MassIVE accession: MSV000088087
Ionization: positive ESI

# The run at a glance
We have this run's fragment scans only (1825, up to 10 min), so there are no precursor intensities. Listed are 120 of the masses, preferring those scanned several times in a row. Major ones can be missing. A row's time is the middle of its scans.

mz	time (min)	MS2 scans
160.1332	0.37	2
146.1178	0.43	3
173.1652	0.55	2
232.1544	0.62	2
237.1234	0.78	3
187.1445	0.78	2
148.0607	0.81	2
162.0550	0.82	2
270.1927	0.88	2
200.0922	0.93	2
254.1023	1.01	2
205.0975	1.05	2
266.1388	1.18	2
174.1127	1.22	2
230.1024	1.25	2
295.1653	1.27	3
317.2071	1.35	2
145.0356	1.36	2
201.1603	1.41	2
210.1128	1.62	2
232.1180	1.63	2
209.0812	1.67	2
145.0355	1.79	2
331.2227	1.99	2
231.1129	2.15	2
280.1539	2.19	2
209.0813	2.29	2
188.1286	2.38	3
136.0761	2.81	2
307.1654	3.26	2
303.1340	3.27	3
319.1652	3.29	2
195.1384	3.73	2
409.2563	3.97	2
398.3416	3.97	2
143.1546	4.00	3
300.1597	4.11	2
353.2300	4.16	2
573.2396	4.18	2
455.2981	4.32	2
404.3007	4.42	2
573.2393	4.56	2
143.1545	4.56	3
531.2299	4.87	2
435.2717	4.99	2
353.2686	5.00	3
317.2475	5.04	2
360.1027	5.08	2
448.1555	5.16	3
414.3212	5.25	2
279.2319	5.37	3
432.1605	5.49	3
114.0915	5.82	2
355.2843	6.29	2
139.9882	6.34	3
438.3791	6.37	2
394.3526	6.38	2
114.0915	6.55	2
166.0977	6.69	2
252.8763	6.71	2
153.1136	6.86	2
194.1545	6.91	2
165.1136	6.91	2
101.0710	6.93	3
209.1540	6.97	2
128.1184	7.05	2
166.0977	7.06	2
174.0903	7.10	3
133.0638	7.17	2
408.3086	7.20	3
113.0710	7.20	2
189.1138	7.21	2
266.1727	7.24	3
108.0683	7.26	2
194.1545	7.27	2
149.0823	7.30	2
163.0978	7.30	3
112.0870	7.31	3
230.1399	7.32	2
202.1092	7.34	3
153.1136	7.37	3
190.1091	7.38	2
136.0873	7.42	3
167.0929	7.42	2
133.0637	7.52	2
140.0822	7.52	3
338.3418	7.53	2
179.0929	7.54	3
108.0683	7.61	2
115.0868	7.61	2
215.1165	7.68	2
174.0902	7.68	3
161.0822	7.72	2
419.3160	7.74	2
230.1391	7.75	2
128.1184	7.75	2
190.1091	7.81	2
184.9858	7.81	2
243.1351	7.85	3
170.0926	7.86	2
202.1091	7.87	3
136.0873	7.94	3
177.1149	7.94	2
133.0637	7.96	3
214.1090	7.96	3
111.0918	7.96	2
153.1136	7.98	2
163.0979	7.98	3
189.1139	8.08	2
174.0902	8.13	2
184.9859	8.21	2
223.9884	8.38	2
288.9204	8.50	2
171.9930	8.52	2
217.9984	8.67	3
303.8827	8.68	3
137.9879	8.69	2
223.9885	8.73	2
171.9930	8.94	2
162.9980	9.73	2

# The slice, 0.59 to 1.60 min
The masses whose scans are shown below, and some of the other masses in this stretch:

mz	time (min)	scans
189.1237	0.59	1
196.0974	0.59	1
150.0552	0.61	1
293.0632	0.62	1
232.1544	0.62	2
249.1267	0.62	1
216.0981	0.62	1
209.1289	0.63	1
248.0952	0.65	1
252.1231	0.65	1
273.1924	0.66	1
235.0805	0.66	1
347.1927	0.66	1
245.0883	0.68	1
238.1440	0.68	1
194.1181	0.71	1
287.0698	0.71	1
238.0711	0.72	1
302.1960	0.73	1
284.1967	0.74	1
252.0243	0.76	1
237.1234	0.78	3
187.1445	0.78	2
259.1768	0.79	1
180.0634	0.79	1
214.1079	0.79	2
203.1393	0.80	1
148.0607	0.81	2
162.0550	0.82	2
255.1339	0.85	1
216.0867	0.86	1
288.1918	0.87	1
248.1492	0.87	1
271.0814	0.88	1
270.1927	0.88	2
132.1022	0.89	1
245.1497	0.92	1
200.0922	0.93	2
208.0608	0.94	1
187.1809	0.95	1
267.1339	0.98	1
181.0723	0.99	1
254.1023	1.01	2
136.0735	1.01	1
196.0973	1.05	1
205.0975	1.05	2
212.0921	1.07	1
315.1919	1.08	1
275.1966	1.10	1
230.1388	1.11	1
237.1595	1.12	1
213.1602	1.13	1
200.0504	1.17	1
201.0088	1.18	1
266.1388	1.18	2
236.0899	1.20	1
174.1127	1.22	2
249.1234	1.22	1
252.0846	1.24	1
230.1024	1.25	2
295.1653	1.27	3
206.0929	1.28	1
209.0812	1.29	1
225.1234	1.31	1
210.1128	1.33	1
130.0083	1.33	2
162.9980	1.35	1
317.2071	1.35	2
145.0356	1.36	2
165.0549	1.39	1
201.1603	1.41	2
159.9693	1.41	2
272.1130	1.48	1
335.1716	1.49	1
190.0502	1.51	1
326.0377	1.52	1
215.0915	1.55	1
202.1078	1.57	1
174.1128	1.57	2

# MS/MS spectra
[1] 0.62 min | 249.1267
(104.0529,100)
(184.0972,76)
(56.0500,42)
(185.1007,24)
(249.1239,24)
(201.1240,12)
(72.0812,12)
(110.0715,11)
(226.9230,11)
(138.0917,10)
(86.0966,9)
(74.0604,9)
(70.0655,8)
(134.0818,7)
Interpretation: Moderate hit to met-val, CSCCC(N)C(=O)NC(C(=O)O)C(C)C; C10H20N2O3S as [M+H]+. The formula is firmer than the structure.
Annotated peaks: 201.1240 C9H17N2O3+ loss of CH4S; 184.0972 C9H14NO3+; 138.0917 C8H12NO+; 104.0529 C4H10NS+; 86.0966 C5H12N+; 74.0604 C3H8NO+; 72.0812 C4H10N+; 70.0655 C4H8N+; 56.0500 C3H6N+

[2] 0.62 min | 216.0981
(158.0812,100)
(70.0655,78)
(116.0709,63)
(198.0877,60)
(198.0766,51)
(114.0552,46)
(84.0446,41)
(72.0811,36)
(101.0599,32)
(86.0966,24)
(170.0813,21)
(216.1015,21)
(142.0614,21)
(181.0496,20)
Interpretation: The ion is C8H14N3O4+.
Annotated peaks: 198.0877 C8H12N3O3+ loss of H2O; 158.0812 C7H12NO3+ loss of CH2N2O; 142.0614 C5H8N3O2+ loss of C3H6O2; 116.0709 C5H10NO2+; 114.0552 C5H8NO2+; 101.0599 C5H9O2+; 86.0966 C5H12N+; 84.0446 C4H6NO+; 72.0811 C4H10N+; 70.0655 C4H8N+

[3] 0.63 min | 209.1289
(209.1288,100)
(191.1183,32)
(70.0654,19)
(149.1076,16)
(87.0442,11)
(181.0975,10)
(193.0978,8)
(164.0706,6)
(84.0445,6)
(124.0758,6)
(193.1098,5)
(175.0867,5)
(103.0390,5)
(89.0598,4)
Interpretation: The ion is C11H17N2O2+.
Annotated peaks: 209.1288 precursor; 193.1098 C11H15NO2+•; 193.0978 C10H13N2O2+ loss of CH4; 191.1183 C11H15N2O+ loss of H2O; 181.0975 C9H13N2O2+ loss of C2H4; 175.0867 C10H11N2O+; 164.0706 C9H10NO2+ loss of C2H7N; 149.1076 C9H13N2+ loss of C2H4O2; 124.0758 C7H10NO+ loss of C4H7NO; 87.0442 C4H7O2+; 84.0445 C4H6NO+; 70.0654 C4H8N+

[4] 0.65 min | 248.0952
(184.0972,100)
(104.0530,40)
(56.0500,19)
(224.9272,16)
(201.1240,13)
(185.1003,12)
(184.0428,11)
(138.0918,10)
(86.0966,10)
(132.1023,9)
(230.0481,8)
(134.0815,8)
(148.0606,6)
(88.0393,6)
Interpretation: Likely formula C10H17NO4S ([M+H]+, ion C10H18NO4S+).
Annotated peaks: 184.0972 C9H14NO3+ loss of CH4OS; 184.0428 C8H10NO2S+; 148.0606 C5H10NO4+; 138.0918 C8H12NO+; 134.0815 C5H12NO3+; 132.1023 C6H14NO2+; 104.0530 C4H10NS+; 88.0393 C3H6NO2+; 86.0966 C5H12N+; 56.0500 C3H6N+

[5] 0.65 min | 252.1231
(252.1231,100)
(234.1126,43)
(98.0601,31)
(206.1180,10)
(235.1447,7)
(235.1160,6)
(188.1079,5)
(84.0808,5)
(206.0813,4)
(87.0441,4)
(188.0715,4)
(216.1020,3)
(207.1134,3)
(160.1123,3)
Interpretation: Likely formula C13H17NO4 ([M+H]+, ion C13H18NO4+).
Annotated peaks: 252.1231 precursor; 234.1126 C13H16NO3+ loss of H2O; 216.1020 C13H14NO2+ loss of 2 H2O; 206.1180 C12H16NO2+ loss of CH2O2; 206.0813 C11H12NO3+ loss of C2H6O; 188.1079 C12H14NO+ loss of CH2O2 + H2O; 188.0715 C11H10NO2+; 160.1123 C11H14N+ loss of C2H4O4; 98.0601 C5H8NO+; 87.0441 C4H7O2+; 84.0808 C5H10N+

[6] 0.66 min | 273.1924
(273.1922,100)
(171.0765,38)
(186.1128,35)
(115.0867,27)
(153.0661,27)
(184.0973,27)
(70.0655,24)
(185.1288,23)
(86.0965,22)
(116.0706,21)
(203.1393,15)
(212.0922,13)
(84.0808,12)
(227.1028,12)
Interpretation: Likely formula C12H24N4O3 ([M+H]+, ion C12H25N4O3+).
Annotated peaks: 273.1922 precursor; 203.1393 C9H19N2O3+ loss of C3H6N2; 186.1128 C9H16NO3+ loss of C3H9N3; 185.1288 C9H17N2O2+ loss of C3H8N2O; 184.0973 C9H14NO3+ loss of C3H11N3; 171.0765 C7H11N2O3+; 116.0706 C5H10NO2+; 115.0867 C5H11N2O+; 86.0965 C5H12N+; 84.0808 C5H10N+; 70.0655 C4H8N+
Structure candidates for C12H24N4O3 [M+H]+, most likely first: CCCC(=O)NC(CCCNC(=NC)NC)C(=O)O, p=0.48; other, p=0.52

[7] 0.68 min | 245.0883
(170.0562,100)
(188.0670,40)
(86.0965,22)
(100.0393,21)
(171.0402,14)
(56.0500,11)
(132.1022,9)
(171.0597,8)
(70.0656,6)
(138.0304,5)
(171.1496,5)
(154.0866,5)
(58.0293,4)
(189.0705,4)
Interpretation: Likely formula C8H12N4O5 ([M+H]+, ion C8H13N4O5+). Class: Carboxylic acids and derivatives.
Annotated peaks: 188.0670 C6H10N3O4+ loss of C2H3NO; 171.0402 C6H7N2O4+ loss of C2H6N2O; 170.0562 C6H8N3O3+ loss of C2H5NO2; 138.0304 C5H4N3O2+; 100.0393 C4H6NO2+; 86.0965 C5H12N+; 70.0656 C4H8N+; 58.0293 C2H4NO+; 56.0500 C3H6N+

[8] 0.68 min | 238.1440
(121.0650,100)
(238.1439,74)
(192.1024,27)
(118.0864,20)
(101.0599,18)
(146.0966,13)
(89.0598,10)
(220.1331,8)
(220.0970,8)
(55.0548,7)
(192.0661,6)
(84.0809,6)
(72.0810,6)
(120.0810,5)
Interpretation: Likely formula C13H19NO3 ([M+H]+, ion C13H20NO3+).
Annotated peaks: 238.1439 precursor; 220.1331 C13H18NO2+ loss of H2O; 192.1024 C11H14NO2+ loss of C2H6O; 146.0966 C10H12N+ loss of C3H8O3; 121.0650 C8H9O+; 120.0810 C8H10N+; 118.0864 C5H12NO2+; 101.0599 C5H9O2+; 84.0809 C5H10N+; 72.0810 C4H10N+; 55.0548 C4H7+

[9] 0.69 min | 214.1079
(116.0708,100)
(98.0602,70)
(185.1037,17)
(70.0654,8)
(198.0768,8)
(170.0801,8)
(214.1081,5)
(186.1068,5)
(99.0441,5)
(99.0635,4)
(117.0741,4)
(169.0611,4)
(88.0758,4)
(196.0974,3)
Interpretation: Tentative composition C10H16NO4+.
Annotated peaks: 214.1081 precursor; 198.0768 C9H12NO4+ loss of CH4; 116.0708 C5H10NO2+ loss of C5H6O2; 99.0441 C5H7O2+; 98.0602 C5H8NO+; 70.0654 C4H8N+

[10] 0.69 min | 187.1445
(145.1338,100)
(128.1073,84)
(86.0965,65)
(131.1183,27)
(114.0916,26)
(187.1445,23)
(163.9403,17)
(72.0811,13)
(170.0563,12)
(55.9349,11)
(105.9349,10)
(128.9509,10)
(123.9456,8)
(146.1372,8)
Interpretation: Level 3: C9H18N2O2 | [M+H]+ | N-(5-acetamidopentyl)acetamide or isomer | CC(=O)NCCCCCNC(C)=O.
Annotated peaks: 187.1445 precursor; 145.1338 C7H17N2O+ loss of C2H2O; 131.1183 C6H15N2O+ loss of C3H4O; 128.1073 C7H14NO+ loss of C2H5NO; 114.0916 C6H12NO+ loss of C3H7NO; 86.0965 C5H12N+

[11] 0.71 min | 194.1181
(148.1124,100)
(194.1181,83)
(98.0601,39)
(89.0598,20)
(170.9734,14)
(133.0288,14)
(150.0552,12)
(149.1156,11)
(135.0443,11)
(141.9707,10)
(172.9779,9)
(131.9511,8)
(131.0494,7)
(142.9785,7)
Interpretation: Likely formula C11H15NO2 ([M+H]+, ion C11H16NO2+).
Annotated peaks: 194.1181 precursor; 150.0552 C8H8NO2+ loss of C3H8; 148.1124 C10H14N+ loss of CH2O2; 135.0443 C8H7O2+ loss of C3H9N; 131.0494 C9H7O+; 98.0601 C5H8NO+ loss of C6H8O
Structure candidates for C11H15NO2 [M+H]+, most likely first: N,N-Dimethyl-phenylalanine, CN(C)C(Cc1ccccc1)C(=O)O, p=0.27; other, p=0.73

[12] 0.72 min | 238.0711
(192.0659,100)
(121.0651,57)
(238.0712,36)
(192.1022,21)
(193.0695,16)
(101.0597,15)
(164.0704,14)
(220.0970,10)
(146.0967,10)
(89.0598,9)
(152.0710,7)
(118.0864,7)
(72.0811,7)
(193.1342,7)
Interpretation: Likely formula C11H11NO5 ([M+H]+, ion C11H12NO5+).
Annotated peaks: 238.0712 precursor; 192.0659 C10H10NO3+ loss of CH2O2; 164.0704 C9H10NO2+ loss of C2H2O3; 152.0710 C8H10NO2+ loss of C3H2O3; 121.0651 C8H9O+; 101.0597 C5H9O2+

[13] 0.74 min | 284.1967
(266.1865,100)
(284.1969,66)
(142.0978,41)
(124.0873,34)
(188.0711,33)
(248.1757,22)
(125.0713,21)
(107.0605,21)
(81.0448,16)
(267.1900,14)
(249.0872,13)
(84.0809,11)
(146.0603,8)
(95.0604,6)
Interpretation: Likely formula C14H25N3O3 ([M+H]+, ion C14H26N3O3+).
Annotated peaks: 284.1969 precursor; 266.1865 C14H24N3O2+ loss of H2O; 248.1757 C14H22N3O+ loss of 2 H2O; 146.0603 C9H8NO+; 142.0978 C6H12N3O+; 125.0713 C6H9N2O+; 124.0873 C6H10N3+; 107.0605 C6H7N2+; 95.0604 C5H7N2+; 84.0809 C5H10N+; 81.0448 C4H5N2+
Structure candidates for C14H25N3O3 [M+H]+, most likely first: CCCCCC(O)CC(=O)NC(CO)Cc1cnc[nH]1 (in silico), p=0.06; O=C(CCCCCCCO)NC(CO)Cc1cnc[nH]1 (in silico), p=0.03; CCC(O)CCCCC(=O)NC(CO)Cc1cnc[nH]1 (in silico), p=0.03; other, p=0.88

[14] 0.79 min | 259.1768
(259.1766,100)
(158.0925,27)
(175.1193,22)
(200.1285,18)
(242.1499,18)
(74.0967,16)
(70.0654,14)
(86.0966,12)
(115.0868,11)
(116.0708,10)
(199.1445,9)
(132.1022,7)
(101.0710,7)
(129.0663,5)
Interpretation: C11H22N4O3, [M+H]+: Arg-C5:0 or an isomer (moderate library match). CCCCC(=O)NC(CCCNC(=N)N)C(=O)O.
Annotated peaks: 259.1766 precursor; 242.1499 C11H20N3O3+ loss of NH3; 200.1285 C10H18NO3+ loss of CH5N3; 199.1445 C10H19N2O2+ loss of CH4N2O; 175.1193 C6H15N4O2+ loss of C5H8O; 158.0925 C6H12N3O2+; 116.0708 C5H10NO2+; 115.0868 C5H11N2O+; 86.0966 C5H12N+; 70.0654 C4H8N+

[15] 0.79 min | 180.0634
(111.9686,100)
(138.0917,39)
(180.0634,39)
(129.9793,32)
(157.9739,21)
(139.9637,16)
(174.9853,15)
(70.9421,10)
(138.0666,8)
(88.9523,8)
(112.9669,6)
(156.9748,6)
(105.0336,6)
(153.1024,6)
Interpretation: The ion is C7H11NNaO3+. Another ion of the same compound would help confirm this. Some main peaks are unassigned, so the spectrum may be mixed.

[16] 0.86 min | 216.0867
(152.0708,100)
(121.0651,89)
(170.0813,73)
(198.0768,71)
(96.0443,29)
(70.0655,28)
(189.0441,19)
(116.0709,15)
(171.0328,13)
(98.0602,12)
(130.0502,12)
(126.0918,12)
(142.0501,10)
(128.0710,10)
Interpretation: Likely formula C9H13NO5 ([M+H]+, ion C9H14NO5+).
Annotated peaks: 198.0768 C9H12NO4+ loss of H2O; 170.0813 C8H12NO3+ loss of CH2O2; 152.0708 C8H10NO2+ loss of CH2O2 + H2O; 142.0501 C6H8NO3+ loss of C3H6O2; 130.0502 C5H8NO3+ loss of C4H6O2; 128.0710 C6H10NO2+ loss of C3H4O3; 126.0918 C7H12NO+ loss of C2H2O4; 121.0651 C8H9O+ loss of CH5NO4; 116.0709 C5H10NO2+; 98.0602 C5H8NO+; 96.0443 C5H6NO+; 70.0655 C4H8N+

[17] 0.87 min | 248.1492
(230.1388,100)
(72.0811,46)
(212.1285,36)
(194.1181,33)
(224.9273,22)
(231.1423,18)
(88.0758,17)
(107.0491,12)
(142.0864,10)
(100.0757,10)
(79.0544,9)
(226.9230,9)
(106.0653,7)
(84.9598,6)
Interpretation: Likely formula C11H21NO5 ([M+H]+, ion C11H22NO5+).
Annotated peaks: 230.1388 C11H20NO4+ loss of H2O; 212.1285 C11H18NO3+ loss of 2 H2O; 194.1181 C11H16NO2+ loss of 3 H2O; 142.0864 C7H12NO2+; 107.0491 C7H7O+; 106.0653 C7H8N+; 100.0757 C5H10NO+; 88.0758 C4H10NO+; 79.0544 C6H7+; 72.0811 C4H10N+

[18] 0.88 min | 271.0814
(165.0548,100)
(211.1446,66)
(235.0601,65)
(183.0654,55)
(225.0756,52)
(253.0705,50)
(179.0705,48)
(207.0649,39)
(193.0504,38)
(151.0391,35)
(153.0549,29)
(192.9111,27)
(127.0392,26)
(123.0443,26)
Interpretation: The ion is C12H15O7+.
Annotated peaks: 253.0705 C12H13O6+ loss of H2O; 235.0601 C12H11O5+ loss of 2 H2O; 225.0756 C11H13O5+ loss of CH2O2; 207.0649 C11H11O4+ loss of CH2O2 + H2O; 193.0504 C10H9O4+ loss of C2H6O3; 183.0654 C9H11O4+ loss of C3H4O3; 179.0705 C10H11O3+ loss of C2H4O4; 165.0548 C9H9O3+; 153.0549 C8H9O3+; 151.0391 C8H7O3+; 127.0392 C6H7O3+; 123.0443 C7H7O2+

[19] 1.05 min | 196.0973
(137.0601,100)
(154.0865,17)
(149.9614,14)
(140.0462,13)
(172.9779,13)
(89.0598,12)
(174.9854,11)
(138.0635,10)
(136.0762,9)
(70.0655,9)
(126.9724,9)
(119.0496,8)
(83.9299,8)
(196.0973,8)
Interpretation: N-Acetyldopamine, CC(=O)NCCc1ccc(O)c(O)c1; C10H13NO3, [M+H]+. No standard was run.
Annotated peaks: 196.0973 precursor; 154.0865 C8H12NO2+ loss of C2H2O; 140.0462 C7H8O3+•; 137.0601 C8H9O2+ (piece *CCc1ccc(O)c(O)c1); 136.0762 C8H10NO+ loss of C2H4O2; 119.0496 C8H7O+ loss of C2H7NO2; 89.0598 C4H9O2+; 70.0655 C4H8N+
Structure candidates for C10H13NO3 [M+H]+, most likely first: N-Acetyldopamine, CC(=O)NCCc1ccc(O)c(O)c1, p=0.95; other, p=0.05

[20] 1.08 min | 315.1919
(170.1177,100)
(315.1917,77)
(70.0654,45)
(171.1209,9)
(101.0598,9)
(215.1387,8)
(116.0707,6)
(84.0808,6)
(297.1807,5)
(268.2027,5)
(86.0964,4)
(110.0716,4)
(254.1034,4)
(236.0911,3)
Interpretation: Likely formula C15H26N2O5 ([M+H]+, ion C15H27N2O5+).
Annotated peaks: 315.1917 precursor; 297.1807 C15H25N2O4+ loss of H2O; 215.1387 C10H19N2O3+; 170.1177 C9H16NO2+; 116.0707 C5H10NO2+; 101.0598 C5H9O2+; 86.0964 C5H12N+; 84.0808 C5H10N+; 70.0654 C4H8N+

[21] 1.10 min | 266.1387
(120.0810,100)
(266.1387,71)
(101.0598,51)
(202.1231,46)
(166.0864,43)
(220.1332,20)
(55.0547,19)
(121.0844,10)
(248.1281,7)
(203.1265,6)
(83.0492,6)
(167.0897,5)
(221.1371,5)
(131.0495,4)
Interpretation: The ion is C14H20NO4+. Class: Carboxylic acids and derivatives.
Annotated peaks: 266.1387 precursor; 248.1281 C14H18NO3+ loss of H2O; 220.1332 C13H18NO2+ loss of CH2O2; 202.1231 C13H16NO+ loss of CH2O2 + H2O; 166.0864 C9H12NO2+; 131.0495 C9H7O+; 120.0810 C8H10N+; 101.0598 C5H9O2+; 83.0492 C5H7O+; 55.0547 C4H7+

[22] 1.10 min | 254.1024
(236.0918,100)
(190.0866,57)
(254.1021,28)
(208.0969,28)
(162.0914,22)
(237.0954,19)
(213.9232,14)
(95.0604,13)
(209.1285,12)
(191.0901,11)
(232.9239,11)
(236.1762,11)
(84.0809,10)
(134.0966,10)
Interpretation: Likely formula C12H15NO5 ([M+H]+, ion C12H16NO5+).
Annotated peaks: 254.1021 precursor; 236.0918 C12H14NO4+ loss of H2O; 208.0969 C11H14NO3+ loss of CH2O2; 190.0866 C11H12NO2+ loss of CH2O2 + H2O; 162.0914 C10H12NO+ loss of C2H4O4; 134.0966 C9H12N+; 84.0809 C5H10N+

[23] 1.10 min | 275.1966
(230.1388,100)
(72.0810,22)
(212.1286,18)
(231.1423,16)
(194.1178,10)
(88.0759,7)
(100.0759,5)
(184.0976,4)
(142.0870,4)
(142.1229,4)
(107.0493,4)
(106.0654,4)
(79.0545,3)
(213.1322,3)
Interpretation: The ion is C13H27N2O4+.
Annotated peaks: 230.1388 C11H20NO4+ loss of C2H7N; 212.1286 C11H18NO3+; 194.1178 C11H16NO2+; 142.0870 C7H12NO2+; 100.0759 C5H10NO+; 88.0759 C4H10NO+; 72.0810 C4H10N+

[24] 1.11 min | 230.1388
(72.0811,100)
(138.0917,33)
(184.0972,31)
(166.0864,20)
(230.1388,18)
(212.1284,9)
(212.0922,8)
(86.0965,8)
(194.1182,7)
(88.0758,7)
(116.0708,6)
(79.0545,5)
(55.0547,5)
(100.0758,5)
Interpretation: The ion is C11H20NO4+.
Annotated peaks: 230.1388 precursor; 212.1284 C11H18NO3+ loss of H2O; 194.1182 C11H16NO2+ loss of 2 H2O; 184.0972 C9H14NO3+ loss of C2H6O; 166.0864 C9H12NO2+; 138.0917 C8H12NO+ loss of C3H8O3; 116.0708 C5H10NO2+; 100.0758 C5H10NO+; 88.0758 C4H10NO+; 86.0965 C5H12N+; 79.0545 C6H7+; 72.0811 C4H10N+; 55.0547 C4H7+

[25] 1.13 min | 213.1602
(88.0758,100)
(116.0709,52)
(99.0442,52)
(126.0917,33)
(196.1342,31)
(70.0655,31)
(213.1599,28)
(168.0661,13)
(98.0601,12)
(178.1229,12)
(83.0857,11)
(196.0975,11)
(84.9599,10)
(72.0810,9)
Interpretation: Tentative composition C11H21N2O2+.
Annotated peaks: 213.1599 precursor; 196.1342 C11H18NO2+ loss of NH3; 178.1229 C11H16NO+ loss of H2O + NH3; 126.0917 C7H12NO+ loss of C4H9NO; 116.0709 C5H10NO2+ loss of C6H11N; 99.0442 C5H7O2+; 98.0601 C5H8NO+; 88.0758 C4H10NO+; 83.0857 C6H11+; 72.0810 C4H10N+; 70.0655 C4H8N+

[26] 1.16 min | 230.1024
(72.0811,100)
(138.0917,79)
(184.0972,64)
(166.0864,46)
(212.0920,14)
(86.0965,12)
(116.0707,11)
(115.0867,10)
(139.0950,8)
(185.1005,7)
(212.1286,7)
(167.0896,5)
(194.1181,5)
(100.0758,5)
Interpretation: Likely formula C10H15NO5 ([M+H]+, ion C10H16NO5+).
Annotated peaks: 212.0920 C10H14NO4+ loss of H2O; 184.0972 C9H14NO3+ loss of CH2O2; 166.0864 C9H12NO2+ loss of CH2O2 + H2O; 138.0917 C8H12NO+ loss of C2H4O4; 116.0707 C5H10NO2+; 100.0758 C5H10NO+; 86.0965 C5H12N+; 72.0811 C4H10N+
Structure candidates for C10H15NO5 [M+H]+, most likely first: 2-(2-oxopiperidin-1-yl)pentanedioic acid, O=C(O)CCC(C(=O)O)N1CCCCC1=O, p=0.44; CC(C)C(C(=O)O)N1C(=O)CCC1C(=O)O (in silico), p=0.08; other, p=0.48

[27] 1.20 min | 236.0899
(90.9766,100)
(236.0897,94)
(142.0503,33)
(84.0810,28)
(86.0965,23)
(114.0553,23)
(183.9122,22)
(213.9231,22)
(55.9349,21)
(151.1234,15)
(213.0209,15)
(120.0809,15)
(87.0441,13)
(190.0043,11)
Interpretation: Tentative composition C10H15NNaO4+. Another ion of the same compound would help confirm this.

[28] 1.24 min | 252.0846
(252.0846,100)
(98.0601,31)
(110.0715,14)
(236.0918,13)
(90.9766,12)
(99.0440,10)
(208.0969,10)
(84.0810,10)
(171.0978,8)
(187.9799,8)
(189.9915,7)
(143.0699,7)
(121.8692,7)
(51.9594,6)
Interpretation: Appears at about the same time as scan 26, and the two masses fit one molecule, C10H15NO5, as [M+H]+ there and [M+Na]+ here. So this ion is probably C10H15NNaO5+.

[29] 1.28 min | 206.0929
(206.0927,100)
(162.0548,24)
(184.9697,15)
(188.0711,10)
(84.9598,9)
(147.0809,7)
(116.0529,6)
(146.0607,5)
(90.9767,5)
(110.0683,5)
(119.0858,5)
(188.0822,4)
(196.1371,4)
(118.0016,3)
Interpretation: Precursor loses H2O to 188.0822. No formula scored well. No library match.

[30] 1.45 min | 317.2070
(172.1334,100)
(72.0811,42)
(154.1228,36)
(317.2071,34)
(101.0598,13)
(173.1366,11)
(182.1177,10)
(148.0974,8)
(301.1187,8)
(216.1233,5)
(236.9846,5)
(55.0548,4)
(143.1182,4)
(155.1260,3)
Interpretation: Likely formula C15H28N2O5 ([M+H]+, ion C15H29N2O5+). Class: Carboxylic acids and derivatives.
Annotated peaks: 317.2071 precursor; 216.1233 C10H18NO4+; 182.1177 C10H16NO2+; 172.1334 C9H18NO2+; 154.1228 C9H16NO+; 148.0974 C6H14NO3+; 101.0598 C5H9O2+; 72.0811 C4H10N+
Structure candidates for C15H28N2O5 [M+H]+, most likely first: CCC(O)CC(=O)NC(C(=O)NC(C(=O)O)C(C)C)C(C)C (in silico), p=0.12; other, p=0.88

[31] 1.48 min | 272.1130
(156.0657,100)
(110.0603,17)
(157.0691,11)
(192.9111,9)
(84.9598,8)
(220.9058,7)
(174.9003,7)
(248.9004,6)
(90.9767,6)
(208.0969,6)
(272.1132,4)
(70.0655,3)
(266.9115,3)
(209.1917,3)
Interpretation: Likely formula C12H17NO6 ([M+H]+, ion C12H18NO6+).
Annotated peaks: 272.1132 precursor; 208.0969 C11H14NO3+ loss of CH2O2 + H2O; 156.0657 C7H10NO3+; 110.0603 C6H8NO+

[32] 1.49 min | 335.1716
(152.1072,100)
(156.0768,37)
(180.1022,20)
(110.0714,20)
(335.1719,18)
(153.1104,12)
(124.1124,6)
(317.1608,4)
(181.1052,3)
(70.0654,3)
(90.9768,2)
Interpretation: Likely formula C16H22N4O4 ([M+H]+, ion C16H23N4O4+). Class: Carboxylic acids and derivatives.
Annotated peaks: 335.1719 precursor; 317.1608 C16H21N4O3+ loss of H2O; 180.1022 C10H14NO2+; 156.0768 C6H10N3O2+; 152.1072 C9H14NO+; 124.1124 C8H14N+; 110.0714 C5H8N3+
Structure candidates for C16H22N4O4 [M+H]+, most likely first: CCC=CC(=O)N1CCCC1C(=O)NC(Cc1cnc[nH]1)C(=O)O (in silico), p=0.10; other, p=0.90

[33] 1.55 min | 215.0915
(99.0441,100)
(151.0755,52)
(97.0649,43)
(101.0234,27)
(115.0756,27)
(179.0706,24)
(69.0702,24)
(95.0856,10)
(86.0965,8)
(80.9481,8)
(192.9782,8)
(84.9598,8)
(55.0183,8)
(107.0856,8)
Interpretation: Likely formula C10H14O5 ([M+H]+, ion C10H15O5+).
Annotated peaks: 179.0706 C10H11O3+ loss of 2 H2O; 151.0755 C9H11O2+ loss of CH2O2 + H2O; 115.0756 C6H11O2+; 107.0856 C8H11+; 101.0234 C4H5O3+; 99.0441 C5H7O2+; 97.0649 C6H9O+; 95.0856 C7H11+; 69.0702 C5H9+; 55.0183 C3H3O+
Structure candidates for C10H14O5 [M+H]+, most likely first: 5-(2-methyl-5-oxooxolan-2-yl)-4-oxopentanoic acid, CC1(CC(=O)CCC(=O)O)CCC(=O)O1, p=0.22; O=C1CCC(=O)OC2(O)CCCCC2O1, p=0.05; CC1OC(=O)CCC(=O)CC(O)C2OC12, p=0.03; CC12CCCC(CCC(=O)O)(O1)C(=O)O2, p=0.03; other, p=0.67

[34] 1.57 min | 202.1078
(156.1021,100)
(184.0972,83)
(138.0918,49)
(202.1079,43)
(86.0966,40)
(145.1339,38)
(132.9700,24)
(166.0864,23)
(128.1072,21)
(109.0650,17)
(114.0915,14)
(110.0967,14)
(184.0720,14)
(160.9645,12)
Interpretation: The ion is C9H16NO4+.
Annotated peaks: 202.1079 precursor; 184.0972 C9H14NO3+ loss of H2O; 166.0864 C9H12NO2+ loss of 2 H2O; 156.1021 C8H14NO2+ loss of CH2O2; 138.0918 C8H12NO+ loss of CH2O2 + H2O; 128.1072 C7H14NO+ loss of C2H2O3; 114.0915 C6H12NO+ loss of C3H4O3; 110.0967 C7H12N+ loss of C2H4O4; 109.0650 C7H9O+ loss of C2H7NO3; 86.0966 C5H12N+

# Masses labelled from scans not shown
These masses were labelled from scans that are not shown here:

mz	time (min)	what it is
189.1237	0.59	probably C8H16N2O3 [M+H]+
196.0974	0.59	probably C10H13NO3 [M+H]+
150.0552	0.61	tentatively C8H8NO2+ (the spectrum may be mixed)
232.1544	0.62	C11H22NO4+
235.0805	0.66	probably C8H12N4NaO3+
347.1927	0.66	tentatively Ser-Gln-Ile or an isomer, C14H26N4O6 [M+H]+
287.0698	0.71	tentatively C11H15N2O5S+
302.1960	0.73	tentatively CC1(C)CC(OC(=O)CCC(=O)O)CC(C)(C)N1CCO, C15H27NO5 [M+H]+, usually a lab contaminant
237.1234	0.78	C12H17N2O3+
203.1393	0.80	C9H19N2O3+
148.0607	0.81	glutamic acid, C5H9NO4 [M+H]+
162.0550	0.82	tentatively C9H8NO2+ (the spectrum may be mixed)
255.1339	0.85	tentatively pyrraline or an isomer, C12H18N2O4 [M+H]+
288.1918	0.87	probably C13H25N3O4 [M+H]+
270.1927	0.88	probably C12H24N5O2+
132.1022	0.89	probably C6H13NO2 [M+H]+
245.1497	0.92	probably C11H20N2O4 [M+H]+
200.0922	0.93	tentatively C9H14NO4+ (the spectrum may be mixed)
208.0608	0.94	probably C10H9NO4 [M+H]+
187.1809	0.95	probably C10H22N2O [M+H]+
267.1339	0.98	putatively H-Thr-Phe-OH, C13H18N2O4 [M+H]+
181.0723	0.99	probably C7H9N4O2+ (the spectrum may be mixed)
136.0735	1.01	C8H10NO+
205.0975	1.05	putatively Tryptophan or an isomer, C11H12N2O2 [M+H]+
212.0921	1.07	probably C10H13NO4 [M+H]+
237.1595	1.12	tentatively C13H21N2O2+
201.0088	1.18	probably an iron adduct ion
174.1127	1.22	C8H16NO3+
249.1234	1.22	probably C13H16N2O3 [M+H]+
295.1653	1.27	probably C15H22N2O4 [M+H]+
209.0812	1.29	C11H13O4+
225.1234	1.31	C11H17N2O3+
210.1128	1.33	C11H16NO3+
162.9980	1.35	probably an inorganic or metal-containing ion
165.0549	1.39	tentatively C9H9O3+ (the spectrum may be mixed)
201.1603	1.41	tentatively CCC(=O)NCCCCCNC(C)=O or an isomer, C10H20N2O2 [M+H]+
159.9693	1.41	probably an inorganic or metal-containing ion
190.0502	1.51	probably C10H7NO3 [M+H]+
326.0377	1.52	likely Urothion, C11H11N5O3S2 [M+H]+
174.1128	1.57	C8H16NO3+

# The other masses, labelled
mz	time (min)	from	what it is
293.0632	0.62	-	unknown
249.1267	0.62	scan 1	tentatively met-val or an isomer, C10H20N2O3S [M+H]+
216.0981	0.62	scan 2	C8H14N3O4+
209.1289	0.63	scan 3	C11H17N2O2+
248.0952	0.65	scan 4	probably C10H17NO4S [M+H]+
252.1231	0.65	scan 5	probably C13H17NO4 [M+H]+
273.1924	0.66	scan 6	probably C12H24N4O3 [M+H]+
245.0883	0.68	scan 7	probably C8H12N4O5 [M+H]+
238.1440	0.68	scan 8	probably C13H19NO3 [M+H]+
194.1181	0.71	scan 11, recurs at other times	probably C11H15NO2 [M+H]+ (perhaps background, or a peak's tail)
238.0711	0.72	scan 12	probably C11H11NO5 [M+H]+
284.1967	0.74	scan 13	probably C14H25N3O3 [M+H]+
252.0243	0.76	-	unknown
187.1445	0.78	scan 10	tentatively N-(5-acetamidopentyl)acetamide or an isomer, C9H18N2O2 [M+H]+
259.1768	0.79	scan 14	tentatively Arg-C5:0 or an isomer, C11H22N4O3 [M+H]+
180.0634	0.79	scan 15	probably C7H11NNaO3+ (the spectrum may be mixed)
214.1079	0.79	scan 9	tentatively C10H16NO4+
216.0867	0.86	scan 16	probably C9H13NO5 [M+H]+
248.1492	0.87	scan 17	probably C11H21NO5 [M+H]+
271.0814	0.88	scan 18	C12H15O7+
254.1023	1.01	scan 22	probably C12H15NO5 [M+H]+
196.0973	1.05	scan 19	N-Acetyldopamine, C10H13NO3 [M+H]+
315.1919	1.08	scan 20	probably C15H26N2O5 [M+H]+
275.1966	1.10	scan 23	C13H27N2O4+
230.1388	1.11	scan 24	C11H20NO4+
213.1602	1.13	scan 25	tentatively C11H21N2O2+
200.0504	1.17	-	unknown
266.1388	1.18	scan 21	C14H20NO4+
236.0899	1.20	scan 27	tentatively C10H15NNaO4+
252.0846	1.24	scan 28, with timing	probably [M+Na]+ of the molecule that gives 230.1024 (C10H15NO5)
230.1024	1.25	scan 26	probably C10H15NO5 [M+H]+
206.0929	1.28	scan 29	unknown
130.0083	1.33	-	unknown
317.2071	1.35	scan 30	probably C15H28N2O5 [M+H]+
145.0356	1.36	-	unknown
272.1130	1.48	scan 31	probably C12H17NO6 [M+H]+
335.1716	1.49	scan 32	probably C16H22N4O4 [M+H]+
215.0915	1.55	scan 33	probably C10H14O5 [M+H]+
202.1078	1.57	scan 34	C9H16NO4+

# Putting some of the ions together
- At 1.25 min, 2 masses probably come from one molecule, C10H15NO5: 230.1024 [M+H]+ and 252.0846 [M+Na]+.